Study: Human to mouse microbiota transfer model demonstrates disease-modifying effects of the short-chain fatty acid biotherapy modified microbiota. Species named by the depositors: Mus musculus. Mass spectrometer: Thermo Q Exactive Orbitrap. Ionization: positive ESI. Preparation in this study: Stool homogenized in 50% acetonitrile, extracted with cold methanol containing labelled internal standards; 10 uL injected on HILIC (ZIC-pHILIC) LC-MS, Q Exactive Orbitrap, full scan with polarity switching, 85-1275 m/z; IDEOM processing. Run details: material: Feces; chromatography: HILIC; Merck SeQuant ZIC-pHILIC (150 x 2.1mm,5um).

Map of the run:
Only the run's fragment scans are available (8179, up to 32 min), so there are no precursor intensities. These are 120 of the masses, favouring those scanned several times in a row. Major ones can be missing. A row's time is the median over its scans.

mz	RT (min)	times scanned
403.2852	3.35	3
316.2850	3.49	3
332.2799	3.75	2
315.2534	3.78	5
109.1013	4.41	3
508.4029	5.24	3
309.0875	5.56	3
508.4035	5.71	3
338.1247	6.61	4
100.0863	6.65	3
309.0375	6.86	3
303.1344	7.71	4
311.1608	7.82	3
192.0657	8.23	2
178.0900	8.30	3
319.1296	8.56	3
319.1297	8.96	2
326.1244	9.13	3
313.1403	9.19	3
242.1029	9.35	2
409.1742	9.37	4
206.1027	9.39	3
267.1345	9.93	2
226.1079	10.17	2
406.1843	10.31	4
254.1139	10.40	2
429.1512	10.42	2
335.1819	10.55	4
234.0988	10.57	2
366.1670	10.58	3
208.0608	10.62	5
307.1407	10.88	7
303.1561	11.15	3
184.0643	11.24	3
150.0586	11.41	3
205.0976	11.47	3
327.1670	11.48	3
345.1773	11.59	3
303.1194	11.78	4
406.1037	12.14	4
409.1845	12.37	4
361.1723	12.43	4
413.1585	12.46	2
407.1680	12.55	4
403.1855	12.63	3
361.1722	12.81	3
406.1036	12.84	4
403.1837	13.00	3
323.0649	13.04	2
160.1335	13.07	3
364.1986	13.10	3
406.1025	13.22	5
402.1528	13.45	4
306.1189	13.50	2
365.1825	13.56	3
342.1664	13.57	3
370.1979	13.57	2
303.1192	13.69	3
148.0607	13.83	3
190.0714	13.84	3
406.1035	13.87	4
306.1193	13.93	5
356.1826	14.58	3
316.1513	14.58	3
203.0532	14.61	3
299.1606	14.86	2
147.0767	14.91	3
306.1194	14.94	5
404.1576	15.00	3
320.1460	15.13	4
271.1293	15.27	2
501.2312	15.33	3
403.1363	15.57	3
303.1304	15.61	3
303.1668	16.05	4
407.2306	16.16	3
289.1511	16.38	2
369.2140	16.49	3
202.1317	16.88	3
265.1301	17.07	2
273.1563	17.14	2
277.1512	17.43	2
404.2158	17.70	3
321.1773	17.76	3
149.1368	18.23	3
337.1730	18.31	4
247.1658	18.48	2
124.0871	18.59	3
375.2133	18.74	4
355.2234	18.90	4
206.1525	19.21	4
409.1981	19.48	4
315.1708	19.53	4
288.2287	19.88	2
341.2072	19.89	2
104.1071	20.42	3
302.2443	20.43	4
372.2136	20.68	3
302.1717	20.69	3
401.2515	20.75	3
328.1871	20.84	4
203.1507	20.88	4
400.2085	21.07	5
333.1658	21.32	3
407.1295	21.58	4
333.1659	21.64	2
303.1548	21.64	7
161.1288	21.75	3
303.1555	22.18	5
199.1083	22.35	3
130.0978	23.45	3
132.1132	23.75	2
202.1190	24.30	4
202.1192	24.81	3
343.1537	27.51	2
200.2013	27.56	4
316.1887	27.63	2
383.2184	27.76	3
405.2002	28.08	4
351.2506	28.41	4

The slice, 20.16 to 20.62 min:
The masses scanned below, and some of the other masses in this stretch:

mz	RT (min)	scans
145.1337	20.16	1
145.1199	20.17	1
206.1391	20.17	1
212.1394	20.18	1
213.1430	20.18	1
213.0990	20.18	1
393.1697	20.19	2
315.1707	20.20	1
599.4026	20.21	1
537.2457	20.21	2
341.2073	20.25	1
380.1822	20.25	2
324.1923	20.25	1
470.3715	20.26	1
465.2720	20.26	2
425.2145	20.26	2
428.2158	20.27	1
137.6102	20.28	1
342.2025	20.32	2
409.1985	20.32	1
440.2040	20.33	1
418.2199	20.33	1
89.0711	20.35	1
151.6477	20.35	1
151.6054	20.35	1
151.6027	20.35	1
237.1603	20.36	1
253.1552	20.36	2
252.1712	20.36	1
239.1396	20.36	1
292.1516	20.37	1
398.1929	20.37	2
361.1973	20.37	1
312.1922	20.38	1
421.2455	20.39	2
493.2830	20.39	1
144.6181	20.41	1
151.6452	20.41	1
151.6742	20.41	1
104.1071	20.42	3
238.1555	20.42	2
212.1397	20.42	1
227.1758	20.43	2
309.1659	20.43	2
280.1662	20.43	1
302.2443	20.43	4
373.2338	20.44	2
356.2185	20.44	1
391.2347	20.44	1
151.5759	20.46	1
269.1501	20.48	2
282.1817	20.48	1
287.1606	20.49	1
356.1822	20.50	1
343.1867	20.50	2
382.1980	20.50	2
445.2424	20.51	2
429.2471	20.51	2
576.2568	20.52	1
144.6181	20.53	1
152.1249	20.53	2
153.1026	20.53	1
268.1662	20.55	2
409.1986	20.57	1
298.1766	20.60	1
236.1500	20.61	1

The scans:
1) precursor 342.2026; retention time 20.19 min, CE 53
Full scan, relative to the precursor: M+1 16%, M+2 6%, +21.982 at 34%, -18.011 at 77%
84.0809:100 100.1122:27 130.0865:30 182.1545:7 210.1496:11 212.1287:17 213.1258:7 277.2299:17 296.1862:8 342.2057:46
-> Best ion formula, uncertain: C16H28N3O5+. This spectrum alone may not be enough to confirm it. (p = 0.63).
Peak assignments: 84.0809 C5H10N+ | 100.1122 C6H14N+ | 130.0865 C6H12NO2+ | 182.1545 C11H20NO+ (loss of C5H8N2O4) | 210.1496 C12H20NO2+ (loss of C4H8N2O3) | 212.1287 C11H18NO3+ (loss of C5H10N2O2) | 342.2057 precursor

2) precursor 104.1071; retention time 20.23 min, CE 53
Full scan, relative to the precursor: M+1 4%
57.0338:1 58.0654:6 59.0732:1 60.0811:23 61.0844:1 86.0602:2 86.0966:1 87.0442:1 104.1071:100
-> Ion formula C5H14NO+; adduct and structure open. (p = 1.00). Class: Organonitrogen compounds.
Peak assignments: 58.0654 C3H8N+ (loss of C2H6O) | 60.0811 C3H10N+ (loss of C2H4O) | 86.0966 C5H12N+ (loss of H2O) | 104.1071 precursor

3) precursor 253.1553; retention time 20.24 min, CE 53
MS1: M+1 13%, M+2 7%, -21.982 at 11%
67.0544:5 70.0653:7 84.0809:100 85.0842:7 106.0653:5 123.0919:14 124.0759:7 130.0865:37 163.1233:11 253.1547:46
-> C13H21N2O3+; most likely C13H20N2O3 as [M+H]+. No structure assigned. (p = 0.74).
Peak assignments: 67.0544 C5H7+ (loss of C8H14N2O3) | 70.0653 C4H8N+ (loss of C9H13NO3) | 84.0809 C5H10N+ (loss of C8H11NO3) | 106.0653 C7H8N+ (loss of C6H13NO3) | 123.0919 C7H11N2+ (loss of C6H10O3) | 124.0759 C7H10NO+ (loss of C6H11NO2) | 130.0865 C6H12NO2+ (loss of C7H9NO) | 163.1233 C10H15N2+ (loss of C3H6O3) | 253.1547 precursor

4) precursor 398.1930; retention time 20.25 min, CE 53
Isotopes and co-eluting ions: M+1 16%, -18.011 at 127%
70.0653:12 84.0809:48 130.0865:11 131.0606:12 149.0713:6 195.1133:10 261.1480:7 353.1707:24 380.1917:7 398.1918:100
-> Mass differences fit CH3NO to 353.1707, C8H13NO5 to 195.1133. Ranked ion formulas (unconfirmed): C18H28N3O7+ 0.68. If right, neutral C18H27N3O7, [M+H]+. Assuming C18H28N3O7+: fragments: 353.1707 C17H25N2O6+, 195.1133 C10H15N2O2+, 149.0713 C8H9N2O+, 131.0606 C8H7N2+, 130.0865 C6H12NO2+, 84.0809 C5H10N+, 70.0653 C4H8N+.

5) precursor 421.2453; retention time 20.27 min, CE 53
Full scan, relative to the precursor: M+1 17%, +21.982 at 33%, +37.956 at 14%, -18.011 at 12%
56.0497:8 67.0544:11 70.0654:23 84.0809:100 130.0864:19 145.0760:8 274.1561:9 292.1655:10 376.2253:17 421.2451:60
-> By mass alone: 145.0760 C9H9N2+, 130.0864 C6H12NO2+, 84.0809 C5H10N+, 70.0654 C4H8N+, 67.0544 C5H7+, 56.0497 C3H6N+. Possible markers: 84.0809 (lysine or pipecolate immonium), 70.0654 (proline immonium). Ranked ion formulas (unconfirmed): C21H33N4O5+ 0.34.

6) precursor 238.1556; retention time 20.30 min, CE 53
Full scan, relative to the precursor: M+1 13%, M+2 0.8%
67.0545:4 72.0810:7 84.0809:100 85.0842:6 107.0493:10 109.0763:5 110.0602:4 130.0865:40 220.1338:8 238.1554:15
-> Tentatively 2-amino-6-(pyridin-2-ylmethylamino)hexanoic acid, NC(CCCCNCc1ccccn1)C(=O)O (C12H19N3O2, [M+H]+). (p = 0.67). Class: Carboxylic acids and derivatives.
Candidates for C12H19N3O2 [M+H]+, with the chance of each: 2-amino-6-(pyridin-2-ylmethylamino)hexanoic acid, NC(CCCCNCc1ccccn1)C(=O)O: 0.67 | none of these: 0.33
Peak assignments: 67.0545 C5H7+ (loss of C7H13N3O2) | 72.0810 C4H10N+ (loss of C8H10N2O2) | 84.0809 C5H10N+ (loss of C7H10N2O2) | 107.0493 C7H7O+ (loss of C5H13N3O) | 109.0763 C6H9N2+ (loss of C6H11NO2) | 110.0602 C6H8NO+ (loss of C6H12N2O) | 130.0865 C6H12NO2+ (loss of C6H8N2) | 238.1554 precursor

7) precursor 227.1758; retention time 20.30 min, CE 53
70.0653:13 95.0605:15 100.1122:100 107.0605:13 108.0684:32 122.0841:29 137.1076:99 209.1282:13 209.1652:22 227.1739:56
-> Ion formula C12H23N2O2+; adduct and structure open. (p = 0.99).
Candidates for C12H22N2O2 [M+H]+, with the chance of each: 1,8-diazacyclotetradecane-2,7-dione, O=C1CCCCC(=O)NCCCCCCN1: 0.22 | none of these: 0.78
Peak assignments: 70.0653 C4H8N+ (loss of C8H15NO2) | 95.0605 C5H7N2+ (loss of C7H16O2) | 100.1122 C6H14N+ (loss of C6H9NO2) | 107.0605 C6H7N2+ | 108.0684 C6H8N2+• | 122.0841 C7H10N2+• | 137.1076 C8H13N2+ (loss of C4H10O2) | 209.1652 C12H21N2O+ (loss of H2O) | 227.1739 precursor

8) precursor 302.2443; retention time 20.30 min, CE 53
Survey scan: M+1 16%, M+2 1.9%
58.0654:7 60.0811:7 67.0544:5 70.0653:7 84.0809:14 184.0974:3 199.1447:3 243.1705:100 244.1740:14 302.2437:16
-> Ion formula C15H32N3O3+; adduct and structure open. (p = 0.96). Class: Carboxylic acids and derivatives.
Peak assignments: 58.0654 C3H8N+ | 60.0811 C3H10N+ | 67.0544 C5H7+ | 70.0653 C4H8N+ | 84.0809 C5H10N+ | 243.1705 C12H23N2O3+ (loss of C3H9N) | 302.2437 precursor

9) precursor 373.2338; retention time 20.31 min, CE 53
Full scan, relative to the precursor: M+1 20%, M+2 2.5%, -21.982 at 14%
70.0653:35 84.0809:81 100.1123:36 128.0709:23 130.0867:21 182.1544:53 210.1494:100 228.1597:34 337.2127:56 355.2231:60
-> C18H33N2O6+; most likely C18H32N2O6 as [M+H]+. No structure assigned. (p = 0.79).
Candidates for C18H32N2O6 [M+H]+, with the chance of each: O=C(O)CCCCC(=O)NCCCCCCNC(=O)CCCCC(=O)O: 0.25 | none of these: 0.75
Peak assignments: 70.0653 C4H8N+ | 84.0809 C5H10N+ | 100.1123 C6H14N+ | 128.0709 C6H10NO2+ | 130.0867 C6H12NO2+ | 182.1544 C11H20NO+ (loss of C7H13NO5) | 210.1494 C12H20NO2+ (loss of C6H13NO4) | 228.1597 C12H22NO3+ (loss of C6H11NO3) | 337.2127 C18H29N2O4+ (loss of 2 H2O) | 355.2231 C18H31N2O5+ (loss of H2O)

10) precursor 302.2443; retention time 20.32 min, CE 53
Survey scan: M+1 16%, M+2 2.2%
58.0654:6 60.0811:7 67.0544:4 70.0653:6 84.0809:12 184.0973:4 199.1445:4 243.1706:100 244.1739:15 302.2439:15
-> Best ion formula, uncertain: C15H32N3O3+. (p = 0.64).
Peak assignments: 58.0654 C3H8N+ | 60.0811 C3H10N+ | 67.0544 C5H7+ | 70.0653 C4H8N+ | 84.0809 C5H10N+ | 243.1706 C12H23N2O3+ (loss of C3H9N) | 302.2439 precursor

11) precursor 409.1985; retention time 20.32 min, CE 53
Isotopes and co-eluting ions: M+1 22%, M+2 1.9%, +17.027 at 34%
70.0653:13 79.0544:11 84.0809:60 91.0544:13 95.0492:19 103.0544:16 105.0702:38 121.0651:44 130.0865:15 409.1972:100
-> Ranked ion formulas (unconfirmed): C20H29N2O7+ 0.66; C21H33N2O2S2+ 0.10. If right, neutral C20H28N2O7, [M+H]+. Assuming C20H29N2O7+: fragments: 130.0865 C6H12NO2+, 121.0651 C8H9O+, 105.0702 C8H9+, 103.0544 C8H7+, 95.0492 C6H7O+, 91.0544 C7H7+, 84.0809 C5H10N+, 79.0544 C6H7+, 70.0653 C4H8N+.

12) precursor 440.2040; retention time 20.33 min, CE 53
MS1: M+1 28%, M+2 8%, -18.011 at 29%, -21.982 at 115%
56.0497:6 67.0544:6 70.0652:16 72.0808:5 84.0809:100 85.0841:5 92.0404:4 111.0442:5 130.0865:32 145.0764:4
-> By mass alone: 130.0865 C6H12NO2+, 111.0442 C6H7O2+, 84.0809 C5H10N+, 70.0652 C4H8N+, 67.0544 C5H7+, 56.0497 C3H6N+. Possible markers: 84.0809 (lysine or pipecolate immonium), 70.0652 (proline immonium).

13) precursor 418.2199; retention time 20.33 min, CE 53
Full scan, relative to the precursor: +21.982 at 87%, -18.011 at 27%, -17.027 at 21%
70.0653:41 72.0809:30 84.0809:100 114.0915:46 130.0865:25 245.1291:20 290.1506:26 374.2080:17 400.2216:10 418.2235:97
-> By mass alone: 130.0865 C6H12NO2+, 114.0915 C6H12NO+, 84.0809 C5H10N+, 72.0809 C4H10N+, 70.0653 C4H8N+. Possible markers: 84.0809 (lysine or pipecolate immonium), 70.0653 (proline immonium).

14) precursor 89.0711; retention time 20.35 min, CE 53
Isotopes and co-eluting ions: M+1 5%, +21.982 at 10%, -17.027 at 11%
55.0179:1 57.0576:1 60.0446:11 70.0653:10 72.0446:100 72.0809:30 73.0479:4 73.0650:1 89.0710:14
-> C3H9N2O+; most likely C3H8N2O as [M+H]+. No structure assigned. (p = 1.00).
Candidates for C3H8N2O [M+H]+, with the chance of each: beta-alaninamide, NCCC(N)=O: 0.19 | none of these: 0.81
Peak assignments: 60.0446 C2H6NO+ (loss of CH3N) | 72.0446 C3H6NO+ (loss of NH3) | 89.0710 precursor

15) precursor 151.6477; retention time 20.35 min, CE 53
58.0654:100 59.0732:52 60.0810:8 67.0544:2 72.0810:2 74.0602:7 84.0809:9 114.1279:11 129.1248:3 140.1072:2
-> No confident match or formula. The spectrum may be mixed.

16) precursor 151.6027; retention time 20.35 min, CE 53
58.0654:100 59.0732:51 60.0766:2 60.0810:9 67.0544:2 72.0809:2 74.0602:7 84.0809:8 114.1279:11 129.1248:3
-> Unknown. The spectrum may be mixed.

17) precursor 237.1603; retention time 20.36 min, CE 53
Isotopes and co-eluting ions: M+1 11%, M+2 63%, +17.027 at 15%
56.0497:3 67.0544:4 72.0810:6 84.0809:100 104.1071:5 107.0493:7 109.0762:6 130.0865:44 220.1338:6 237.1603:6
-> Ion formula C13H21N2O2+; adduct and structure open. (p = 0.98).
Peak assignments: 72.0810 C4H10N+ (loss of C9H11NO2) | 84.0809 C5H10N+ (loss of C8H11NO2) | 104.1071 C5H14NO+ (loss of C8H7NO) | 107.0493 C7H7O+ (loss of C6H14N2O) | 109.0762 C6H9N2+ (loss of C7H12O2) | 130.0865 C6H12NO2+ (loss of C7H9N) | 220.1338 C13H18NO2+ (loss of NH3) | 237.1603 precursor

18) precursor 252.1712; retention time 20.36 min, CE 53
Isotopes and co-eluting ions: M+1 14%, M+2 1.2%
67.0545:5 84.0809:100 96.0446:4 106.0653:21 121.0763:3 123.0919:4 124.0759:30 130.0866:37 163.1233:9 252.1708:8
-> C13H22N3O2+; most likely C13H22N3O2 as [M]+. No structure assigned. (p = 0.86). Class: Carboxylic acids and derivatives.
Candidates for C13H22N3O2 [M]+, with the chance of each: CN(C)c1cc[n+](CCCCC(N)C(=O)O)cc1 (in silico): 0.20 | none of these: 0.80
Peak assignments: 67.0545 C5H7+ (loss of C8H15N3O2) | 84.0809 C5H10N+ (loss of C8H12N2O2) | 96.0446 C5H6NO+ (loss of C8H16N2O) | 106.0653 C7H8N+ (loss of C6H14N2O2) | 124.0759 C7H10NO+ (loss of C6H12N2O) | 130.0866 C6H12NO2+ (loss of C7H10N2) | 163.1233 C10H15N2+ (loss of C3H7NO2) | 252.1708 precursor

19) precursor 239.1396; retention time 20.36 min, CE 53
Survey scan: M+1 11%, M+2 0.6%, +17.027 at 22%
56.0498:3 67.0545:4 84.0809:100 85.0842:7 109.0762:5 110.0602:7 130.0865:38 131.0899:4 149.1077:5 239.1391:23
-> C12H19N2O3+; most likely C12H18N2O3 as [M+H]+. No structure assigned. (p = 0.93).
Candidates for C12H18N2O3 [M+H]+, with the chance of each: 2-amino-6-(2-methyl-4-oxopyridin-1-yl)hexanoic acid, Cc1cc(=O)ccn1CCCCC(N)C(=O)O: 0.08 | NC(CCCCNc1ccc(O)cc1)C(=O)O (in silico): 0.03 | none of these: 0.89
Peak assignments: 84.0809 C5H10N+ (loss of C7H9NO3) | 109.0762 C6H9N2+ (loss of C6H10O3) | 110.0602 C6H8NO+ (loss of C6H11NO2) | 130.0865 C6H12NO2+ (loss of C6H7NO) | 149.1077 C9H13N2+ (loss of C3H6O3) | 239.1391 precursor

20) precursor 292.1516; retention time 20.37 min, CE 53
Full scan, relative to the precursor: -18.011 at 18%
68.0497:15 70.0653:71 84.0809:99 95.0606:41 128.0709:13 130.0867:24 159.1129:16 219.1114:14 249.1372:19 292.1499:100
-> By mass alone: 159.1129 C7H15N2O2+, 130.0867 C6H12NO2+, 128.0709 C6H10NO2+, 95.0606 C5H7N2+, 84.0809 C5H10N+, 70.0653 C4H8N+, 68.0497 C4H6N+. Possible markers: 84.0809 (lysine or pipecolate immonium), 70.0653 (proline immonium).

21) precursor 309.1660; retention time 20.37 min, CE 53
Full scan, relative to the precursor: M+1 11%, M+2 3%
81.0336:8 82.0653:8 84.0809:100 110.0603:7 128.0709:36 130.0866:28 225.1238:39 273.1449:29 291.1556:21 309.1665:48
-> Putatively fructosyl-lysine (C12H24N2O7, [M+H]+): NC(CCCCNCC(=O)C(O)C(O)C(O)CO)C(=O)O. Compound class: Organic acids and derivatives / Carboxylic acids and derivatives.
Peak assignments: 81.0336 C5H5O+ | 82.0653 C5H8N+ | 84.0809 C5H10N+ | 110.0603 C6H8NO+ | 128.0709 C6H10NO2+ (loss of C6H15NO5) | 130.0866 C6H12NO2+ from *CCCCC(N)C(=O)O | 225.1238 C11H17N2O3+ | 273.1449 C12H21N2O5+ (loss of 2 H2O) | 291.1556 C12H23N2O6+ (loss of H2O) | 309.1665 precursor

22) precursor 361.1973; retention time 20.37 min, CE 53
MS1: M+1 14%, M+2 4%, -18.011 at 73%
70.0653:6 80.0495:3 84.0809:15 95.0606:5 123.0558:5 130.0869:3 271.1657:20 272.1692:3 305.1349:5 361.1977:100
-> Level 4: C16H28N2O7 | [M+H]+.
Peak assignments: 70.0653 C4H8N+ | 80.0495 C5H6N+ | 84.0809 C5H10N+ | 95.0606 C5H7N2+ | 123.0558 C6H7N2O+ | 130.0869 C6H12NO2+ | 271.1657 C13H23N2O4+ (loss of C3H6O3) | 305.1349 C12H21N2O7+ (loss of C4H8) | 361.1977 precursor

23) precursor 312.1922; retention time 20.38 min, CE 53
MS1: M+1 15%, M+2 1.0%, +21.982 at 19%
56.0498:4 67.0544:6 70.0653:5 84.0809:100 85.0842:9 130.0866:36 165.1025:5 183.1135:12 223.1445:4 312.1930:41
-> Best ion formula, uncertain: C15H26N3O4+. (p = 0.63).
Peak assignments: 56.0498 C3H6N+ | 67.0544 C5H7+ | 70.0653 C4H8N+ | 84.0809 C5H10N+ | 130.0866 C6H12NO2+ (loss of C9H14N2O2) | 165.1025 C9H13N2O+ (loss of C6H13NO3) | 183.1135 C9H15N2O2+ (loss of C6H11NO2) | 312.1930 precursor

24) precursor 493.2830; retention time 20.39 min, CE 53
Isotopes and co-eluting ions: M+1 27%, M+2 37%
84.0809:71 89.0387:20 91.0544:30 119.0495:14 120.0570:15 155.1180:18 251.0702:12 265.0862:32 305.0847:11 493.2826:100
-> By mass alone: 155.1180 C8H15N2O+, 91.0544 C7H7+, 89.0387 C7H5+, 84.0809 C5H10N+. Possible markers: 91.0544 (benzyl or tropylium), 84.0809 (lysine or pipecolate immonium).

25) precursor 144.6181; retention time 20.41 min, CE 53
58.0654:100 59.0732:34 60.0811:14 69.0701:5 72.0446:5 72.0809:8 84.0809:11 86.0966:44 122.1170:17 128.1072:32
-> Not annotated.

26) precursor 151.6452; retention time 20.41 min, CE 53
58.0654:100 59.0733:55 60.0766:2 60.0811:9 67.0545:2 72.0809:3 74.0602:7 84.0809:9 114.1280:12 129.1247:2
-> Unknown. The spectrum may be mixed.

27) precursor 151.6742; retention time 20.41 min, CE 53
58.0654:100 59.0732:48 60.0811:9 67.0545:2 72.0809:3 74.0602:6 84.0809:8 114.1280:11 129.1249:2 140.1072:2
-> Not annotated. The spectrum may be mixed.

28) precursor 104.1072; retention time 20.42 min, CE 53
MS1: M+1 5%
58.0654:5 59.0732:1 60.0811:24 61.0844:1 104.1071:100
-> Choline, C[N+](C)(C)CCO; C5H14NO, [M]+. No standard was run. (p = 0.93). Class: Organonitrogen compounds.
Candidates for C5H14NO [M]+, with the chance of each: Choline, C[N+](C)(C)CCO: 0.93 | none of these: 0.07
Peak assignments: 58.0654 C3H8N+ dimethyliminium | 60.0811 C3H10N+ protonated trimethylamine | 104.1071 precursor

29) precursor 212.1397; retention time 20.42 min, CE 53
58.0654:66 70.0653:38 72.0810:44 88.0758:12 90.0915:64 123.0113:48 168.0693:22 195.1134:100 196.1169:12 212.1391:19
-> Ion formula C10H18N3O2+; adduct and structure open. (p = 0.94).
Candidates, with the chance of each: NCCCC1NC(=O)C2CCCN2C1=O as [M+H]+: 0.07 | O=C1C2CCCN2C(=O)C2CCCN12 as [M+NH4]+: 0.05 | none of these: 0.88
Peak assignments: 58.0654 C3H8N+ (loss of C7H10N2O2) | 70.0653 C4H8N+ (loss of C6H10N2O2) | 72.0810 C4H10N+ (loss of C6H8N2O2) | 88.0758 C4H10NO+ (loss of C6H8N2O) | 90.0915 C4H12NO+ (loss of C6H6N2O) | 195.1134 C10H15N2O2+ (loss of NH3) | 212.1391 precursor

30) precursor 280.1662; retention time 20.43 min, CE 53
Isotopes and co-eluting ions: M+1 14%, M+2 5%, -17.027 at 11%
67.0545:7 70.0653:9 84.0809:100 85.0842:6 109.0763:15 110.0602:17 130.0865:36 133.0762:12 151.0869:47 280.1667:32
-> Ion formula C14H22N3O3+; adduct and structure open. This ion alone may not settle the call. (p = 0.97).
Peak assignments: 67.0545 C5H7+ | 70.0653 C4H8N+ | 84.0809 C5H10N+ (loss of C9H12N2O3) | 109.0763 C6H9N2+ (loss of C8H13NO3) | 110.0602 C6H8NO+ (loss of C8H14N2O2) | 130.0865 C6H12NO2+ (loss of C8H10N2O) | 133.0762 C8H9N2+ (loss of C6H13NO3) | 151.0869 C8H11N2O+ (loss of C6H11NO2) | 280.1667 precursor

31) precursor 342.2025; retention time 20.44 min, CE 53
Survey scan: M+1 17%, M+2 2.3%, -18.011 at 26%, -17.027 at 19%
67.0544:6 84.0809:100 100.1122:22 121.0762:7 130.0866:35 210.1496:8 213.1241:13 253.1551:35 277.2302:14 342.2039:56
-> By mass alone: 130.0866 C6H12NO2+, 121.0762 C7H9N2+, 100.1122 C6H14N+, 84.0809 C5H10N+, 67.0544 C5H7+. Possible markers: 84.0809 (lysine or pipecolate immonium). Ranked ion formulas (unconfirmed): C16H28N3O5+ 0.46.

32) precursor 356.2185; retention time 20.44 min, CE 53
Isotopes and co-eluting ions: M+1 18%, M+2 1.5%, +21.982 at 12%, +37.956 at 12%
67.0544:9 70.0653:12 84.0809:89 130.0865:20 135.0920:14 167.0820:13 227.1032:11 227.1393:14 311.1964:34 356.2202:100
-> Best ion formula, uncertain: C17H30N3O5+. (p = 0.83).
Peak assignments: 67.0544 C5H7+ | 70.0653 C4H8N+ | 84.0809 C5H10N+ | 130.0865 C6H12NO2+ | 135.0920 C8H11N2+ | 167.0820 C8H11N2O2+ (loss of C9H19NO3) | 227.1032 C10H15N2O4+ (loss of C7H15NO) | 227.1393 C11H19N2O3+ (loss of C6H11NO2) | 311.1964 C16H27N2O4+ (loss of CH3NO) | 356.2202 precursor

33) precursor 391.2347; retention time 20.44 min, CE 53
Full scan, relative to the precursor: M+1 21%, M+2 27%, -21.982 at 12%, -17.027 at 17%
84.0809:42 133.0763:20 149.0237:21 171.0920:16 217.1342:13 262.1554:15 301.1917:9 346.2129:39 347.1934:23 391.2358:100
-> Mass differences fit CH3NO to 346.2129. By mass alone: 171.0920 C11H11N2+, 133.0763 C8H9N2+, 84.0809 C5H10N+. Possible markers: 84.0809 (lysine or pipecolate immonium).

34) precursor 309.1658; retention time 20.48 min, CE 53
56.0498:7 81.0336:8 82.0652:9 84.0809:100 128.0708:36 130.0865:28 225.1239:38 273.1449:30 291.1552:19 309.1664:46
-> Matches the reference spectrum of fructosyl-lysine. Formula C12H24N2O7, ion [M+H]+, structure NC(CCCCNCC(=O)C(O)C(O)C(O)CO)C(=O)O. Stereochemistry is not determined.
Peak assignments: 81.0336 C5H5O+ | 82.0652 C5H8N+ | 84.0809 C5H10N+ | 128.0708 C6H10NO2+ (loss of C6H15NO5) | 130.0865 C6H12NO2+ from *CCCCC(N)C(=O)O | 225.1239 C11H17N2O3+ | 273.1449 C12H21N2O5+ (loss of 2 H2O) | 291.1552 C12H23N2O6+ (loss of H2O) | 309.1664 precursor

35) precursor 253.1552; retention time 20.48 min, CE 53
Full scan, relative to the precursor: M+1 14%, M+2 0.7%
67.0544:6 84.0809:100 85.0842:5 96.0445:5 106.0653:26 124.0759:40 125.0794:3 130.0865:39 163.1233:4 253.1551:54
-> Best ion formula, uncertain: C13H21N2O3+. (p = 0.73). Class: Carboxylic acids and derivatives.
Peak assignments: 67.0544 C5H7+ (loss of C8H14N2O3) | 84.0809 C5H10N+ (loss of C8H11NO3) | 96.0445 C5H6NO+ (loss of C8H15NO2) | 106.0653 C7H8N+ (loss of C6H13NO3) | 124.0759 C7H10NO+ (loss of C6H11NO2) | 130.0865 C6H12NO2+ (loss of C7H9NO) | 253.1551 precursor

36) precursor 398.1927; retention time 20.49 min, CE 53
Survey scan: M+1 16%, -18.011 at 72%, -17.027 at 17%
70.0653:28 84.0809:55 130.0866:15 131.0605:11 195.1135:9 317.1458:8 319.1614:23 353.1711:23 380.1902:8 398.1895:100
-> Mass differences fit CH3NO to 353.1711, C8H13NO5 to 195.1135. By mass alone: 131.0605 C8H7N2+, 130.0866 C6H12NO2+, 84.0809 C5H10N+, 70.0653 C4H8N+. Possible markers: 84.0809 (lysine or pipecolate immonium), 70.0653 (proline immonium).

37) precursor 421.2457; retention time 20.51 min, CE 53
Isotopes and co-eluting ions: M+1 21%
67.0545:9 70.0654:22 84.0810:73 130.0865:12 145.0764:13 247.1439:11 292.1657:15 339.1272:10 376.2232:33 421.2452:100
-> Mass differences fit CH3NO to 376.2232. Ranked ion formulas (unconfirmed): C21H33N4O5+ 0.64. If right, neutral C21H32N4O5, [M+H]+. Assuming C21H33N4O5+: fragment formulas: 376.2232 C20H30N3O4+, 292.1657 C15H22N3O3+, 247.1439 C14H19N2O2+, 145.0764 C9H9N2+, 130.0865 C6H12NO2+, 84.0810 C5H10N+, 70.0654 C4H8N+, 67.0545 C5H7+.

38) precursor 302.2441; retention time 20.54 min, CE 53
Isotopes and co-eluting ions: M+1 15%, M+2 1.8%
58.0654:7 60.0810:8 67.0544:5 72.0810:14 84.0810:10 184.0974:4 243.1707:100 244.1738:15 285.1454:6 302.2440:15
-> Best ion formula, uncertain: C15H32N3O3+. (p = 0.64).
Peak assignments: 58.0654 C3H8N+ | 60.0810 C3H10N+ | 67.0544 C5H7+ | 72.0810 C4H10N+ | 84.0810 C5H10N+ | 243.1707 C12H23N2O3+ (loss of C3H9N) | 302.2440 precursor

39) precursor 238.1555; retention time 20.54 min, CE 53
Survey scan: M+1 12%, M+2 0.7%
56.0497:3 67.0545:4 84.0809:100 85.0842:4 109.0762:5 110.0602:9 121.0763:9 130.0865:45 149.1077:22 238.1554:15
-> Tentatively 2-amino-6-(pyridin-2-ylmethylamino)hexanoic acid, NC(CCCCNCc1ccccn1)C(=O)O (C12H19N3O2, [M+H]+). (p = 0.66). Class: Carboxylic acids and derivatives.
Candidates for C12H19N3O2 [M+H]+, with the chance of each: 2-amino-6-(pyridin-2-ylmethylamino)hexanoic acid, NC(CCCCNCc1ccccn1)C(=O)O: 0.66 | none of these: 0.34
Peak assignments: 67.0545 C5H7+ (loss of C7H13N3O2) | 84.0809 C5H10N+ (loss of C7H10N2O2) | 109.0762 C6H9N2+ (loss of C6H11NO2) | 110.0602 C6H8NO+ (loss of C6H12N2O) | 121.0763 C7H9N2+ (loss of C5H11NO2) | 130.0865 C6H12NO2+ (loss of C6H8N2) | 149.1077 C9H13N2+ (loss of C3H7NO2) | 238.1554 precursor

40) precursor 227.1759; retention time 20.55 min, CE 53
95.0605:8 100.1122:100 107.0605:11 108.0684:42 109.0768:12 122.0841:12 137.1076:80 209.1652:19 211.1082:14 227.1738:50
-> Ion formula C12H23N2O2+; adduct and structure open. (p = 0.99).
Candidates for C12H22N2O2 [M+H]+, with the chance of each: 1,8-diazacyclotetradecane-2,7-dione, O=C1CCCCC(=O)NCCCCCCN1: 0.22 | none of these: 0.78
Peak assignments: 95.0605 C5H7N2+ (loss of C7H16O2) | 100.1122 C6H14N+ (loss of C6H9NO2) | 107.0605 C6H7N2+ | 108.0684 C6H8N2+• | 109.0768 C6H9N2+ (loss of C6H14O2) | 122.0841 C7H10N2+• | 137.1076 C8H13N2+ (loss of C4H10O2) | 209.1652 C12H21N2O+ (loss of H2O) | 227.1738 precursor

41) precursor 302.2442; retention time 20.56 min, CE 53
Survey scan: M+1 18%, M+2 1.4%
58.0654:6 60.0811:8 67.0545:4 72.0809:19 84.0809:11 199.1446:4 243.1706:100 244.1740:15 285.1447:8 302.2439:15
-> Best ion formula, uncertain: C15H32N3O3+. (p = 0.64).
Peak assignments: 58.0654 C3H8N+ | 60.0811 C3H10N+ | 72.0809 C4H10N+ | 84.0809 C5H10N+ | 199.1446 C10H19N2O2+ (loss of C5H13NO) | 243.1706 C12H23N2O3+ (loss of C3H9N) | 302.2439 precursor

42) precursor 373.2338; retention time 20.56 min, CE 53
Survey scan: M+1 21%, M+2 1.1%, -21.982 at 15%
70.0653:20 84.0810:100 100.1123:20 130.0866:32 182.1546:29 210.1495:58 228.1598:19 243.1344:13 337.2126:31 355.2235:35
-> C18H33N2O6+; most likely C18H32N2O6 as [M+H]+. No structure assigned. (p = 0.79).
Candidates for C18H32N2O6 [M+H]+, with the chance of each: O=C(O)CCCCC(=O)NCCCCCCNC(=O)CCCCC(=O)O: 0.25 | none of these: 0.75
Peak assignments: 70.0653 C4H8N+ | 84.0810 C5H10N+ | 100.1123 C6H14N+ | 130.0866 C6H12NO2+ | 182.1546 C11H20NO+ (loss of C7H13NO5) | 210.1495 C12H20NO2+ (loss of C6H13NO4) | 228.1598 C12H22NO3+ (loss of C6H11NO3) | 243.1344 C11H19N2O4+ (loss of C7H14O2) | 337.2126 C18H29N2O4+ (loss of 2 H2O) | 355.2235 C18H31N2O5+ (loss of H2O)

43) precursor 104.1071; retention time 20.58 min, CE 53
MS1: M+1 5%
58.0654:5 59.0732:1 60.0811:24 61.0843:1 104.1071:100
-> Choline, C[N+](C)(C)CCO; C5H14NO, [M]+. No standard was run. (p = 0.93). Class: Organonitrogen compounds.
Candidates for C5H14NO [M]+, with the chance of each: Choline, C[N+](C)(C)CCO: 0.93 | none of these: 0.07
Peak assignments: 58.0654 C3H8N+ dimethyliminium | 60.0811 C3H10N+ protonated trimethylamine | 104.1071 precursor

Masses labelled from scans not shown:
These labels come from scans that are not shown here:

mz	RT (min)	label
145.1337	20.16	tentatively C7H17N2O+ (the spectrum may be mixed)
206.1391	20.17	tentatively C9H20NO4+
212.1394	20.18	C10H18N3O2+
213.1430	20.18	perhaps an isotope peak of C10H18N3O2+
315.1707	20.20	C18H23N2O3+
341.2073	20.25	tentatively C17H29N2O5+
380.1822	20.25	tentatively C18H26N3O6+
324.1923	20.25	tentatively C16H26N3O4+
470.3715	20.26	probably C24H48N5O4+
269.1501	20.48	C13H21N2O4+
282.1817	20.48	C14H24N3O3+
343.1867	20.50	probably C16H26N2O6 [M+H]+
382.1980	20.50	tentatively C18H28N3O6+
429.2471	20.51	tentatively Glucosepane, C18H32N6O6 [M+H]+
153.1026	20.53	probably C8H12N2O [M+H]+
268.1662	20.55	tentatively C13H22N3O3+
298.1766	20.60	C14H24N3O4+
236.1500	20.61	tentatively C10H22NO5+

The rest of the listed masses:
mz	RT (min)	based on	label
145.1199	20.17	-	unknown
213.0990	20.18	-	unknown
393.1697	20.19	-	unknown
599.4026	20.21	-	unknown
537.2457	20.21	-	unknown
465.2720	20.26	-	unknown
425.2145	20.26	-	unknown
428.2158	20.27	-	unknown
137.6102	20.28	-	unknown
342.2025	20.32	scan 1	tentatively C16H28N3O5+
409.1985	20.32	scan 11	unknown
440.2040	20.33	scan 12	unknown
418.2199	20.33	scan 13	unknown
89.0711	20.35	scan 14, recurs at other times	probably C3H8N2O [M+H]+ (perhaps background, or a peak's tail)
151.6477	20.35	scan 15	unknown
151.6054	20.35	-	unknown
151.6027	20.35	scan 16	unknown
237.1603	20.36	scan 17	C13H21N2O2+
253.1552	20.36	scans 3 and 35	probably C13H20N2O3 [M+H]+
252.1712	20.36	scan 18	probably C13H22N3O2 [M]+
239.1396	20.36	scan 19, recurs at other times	probably C12H18N2O3 [M+H]+ (perhaps background, or a peak's tail)
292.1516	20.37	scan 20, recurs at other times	unknown (perhaps background, or a peak's tail)
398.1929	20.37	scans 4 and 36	unknown
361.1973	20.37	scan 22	probably C16H28N2O7 [M+H]+
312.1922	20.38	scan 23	tentatively C15H26N3O4+
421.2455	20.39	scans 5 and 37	unknown
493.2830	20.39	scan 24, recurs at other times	unknown (perhaps background, or a peak's tail)
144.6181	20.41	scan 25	unknown
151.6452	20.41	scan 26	unknown
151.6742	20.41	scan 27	unknown
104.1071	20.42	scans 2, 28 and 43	Choline, C5H14NO [M]+
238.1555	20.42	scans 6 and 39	tentatively 2-amino-6-(pyridin-2-ylmethylamino)hexanoic acid, C12H19N3O2 [M+H]+
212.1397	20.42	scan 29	C10H18N3O2+
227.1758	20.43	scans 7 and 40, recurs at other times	C12H23N2O2+ (perhaps background, or a peak's tail)
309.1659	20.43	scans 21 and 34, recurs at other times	putatively fructosyl-lysine, C12H24N2O7 [M+H]+ (perhaps background, or a peak's tail)
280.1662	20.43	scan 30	probably C14H22N3O3+
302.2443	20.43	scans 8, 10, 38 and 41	C15H32N3O3+
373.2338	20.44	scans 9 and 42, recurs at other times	probably C18H32N2O6 [M+H]+ (perhaps background, or a peak's tail)
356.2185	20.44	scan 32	tentatively C17H30N3O5+
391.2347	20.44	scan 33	unknown
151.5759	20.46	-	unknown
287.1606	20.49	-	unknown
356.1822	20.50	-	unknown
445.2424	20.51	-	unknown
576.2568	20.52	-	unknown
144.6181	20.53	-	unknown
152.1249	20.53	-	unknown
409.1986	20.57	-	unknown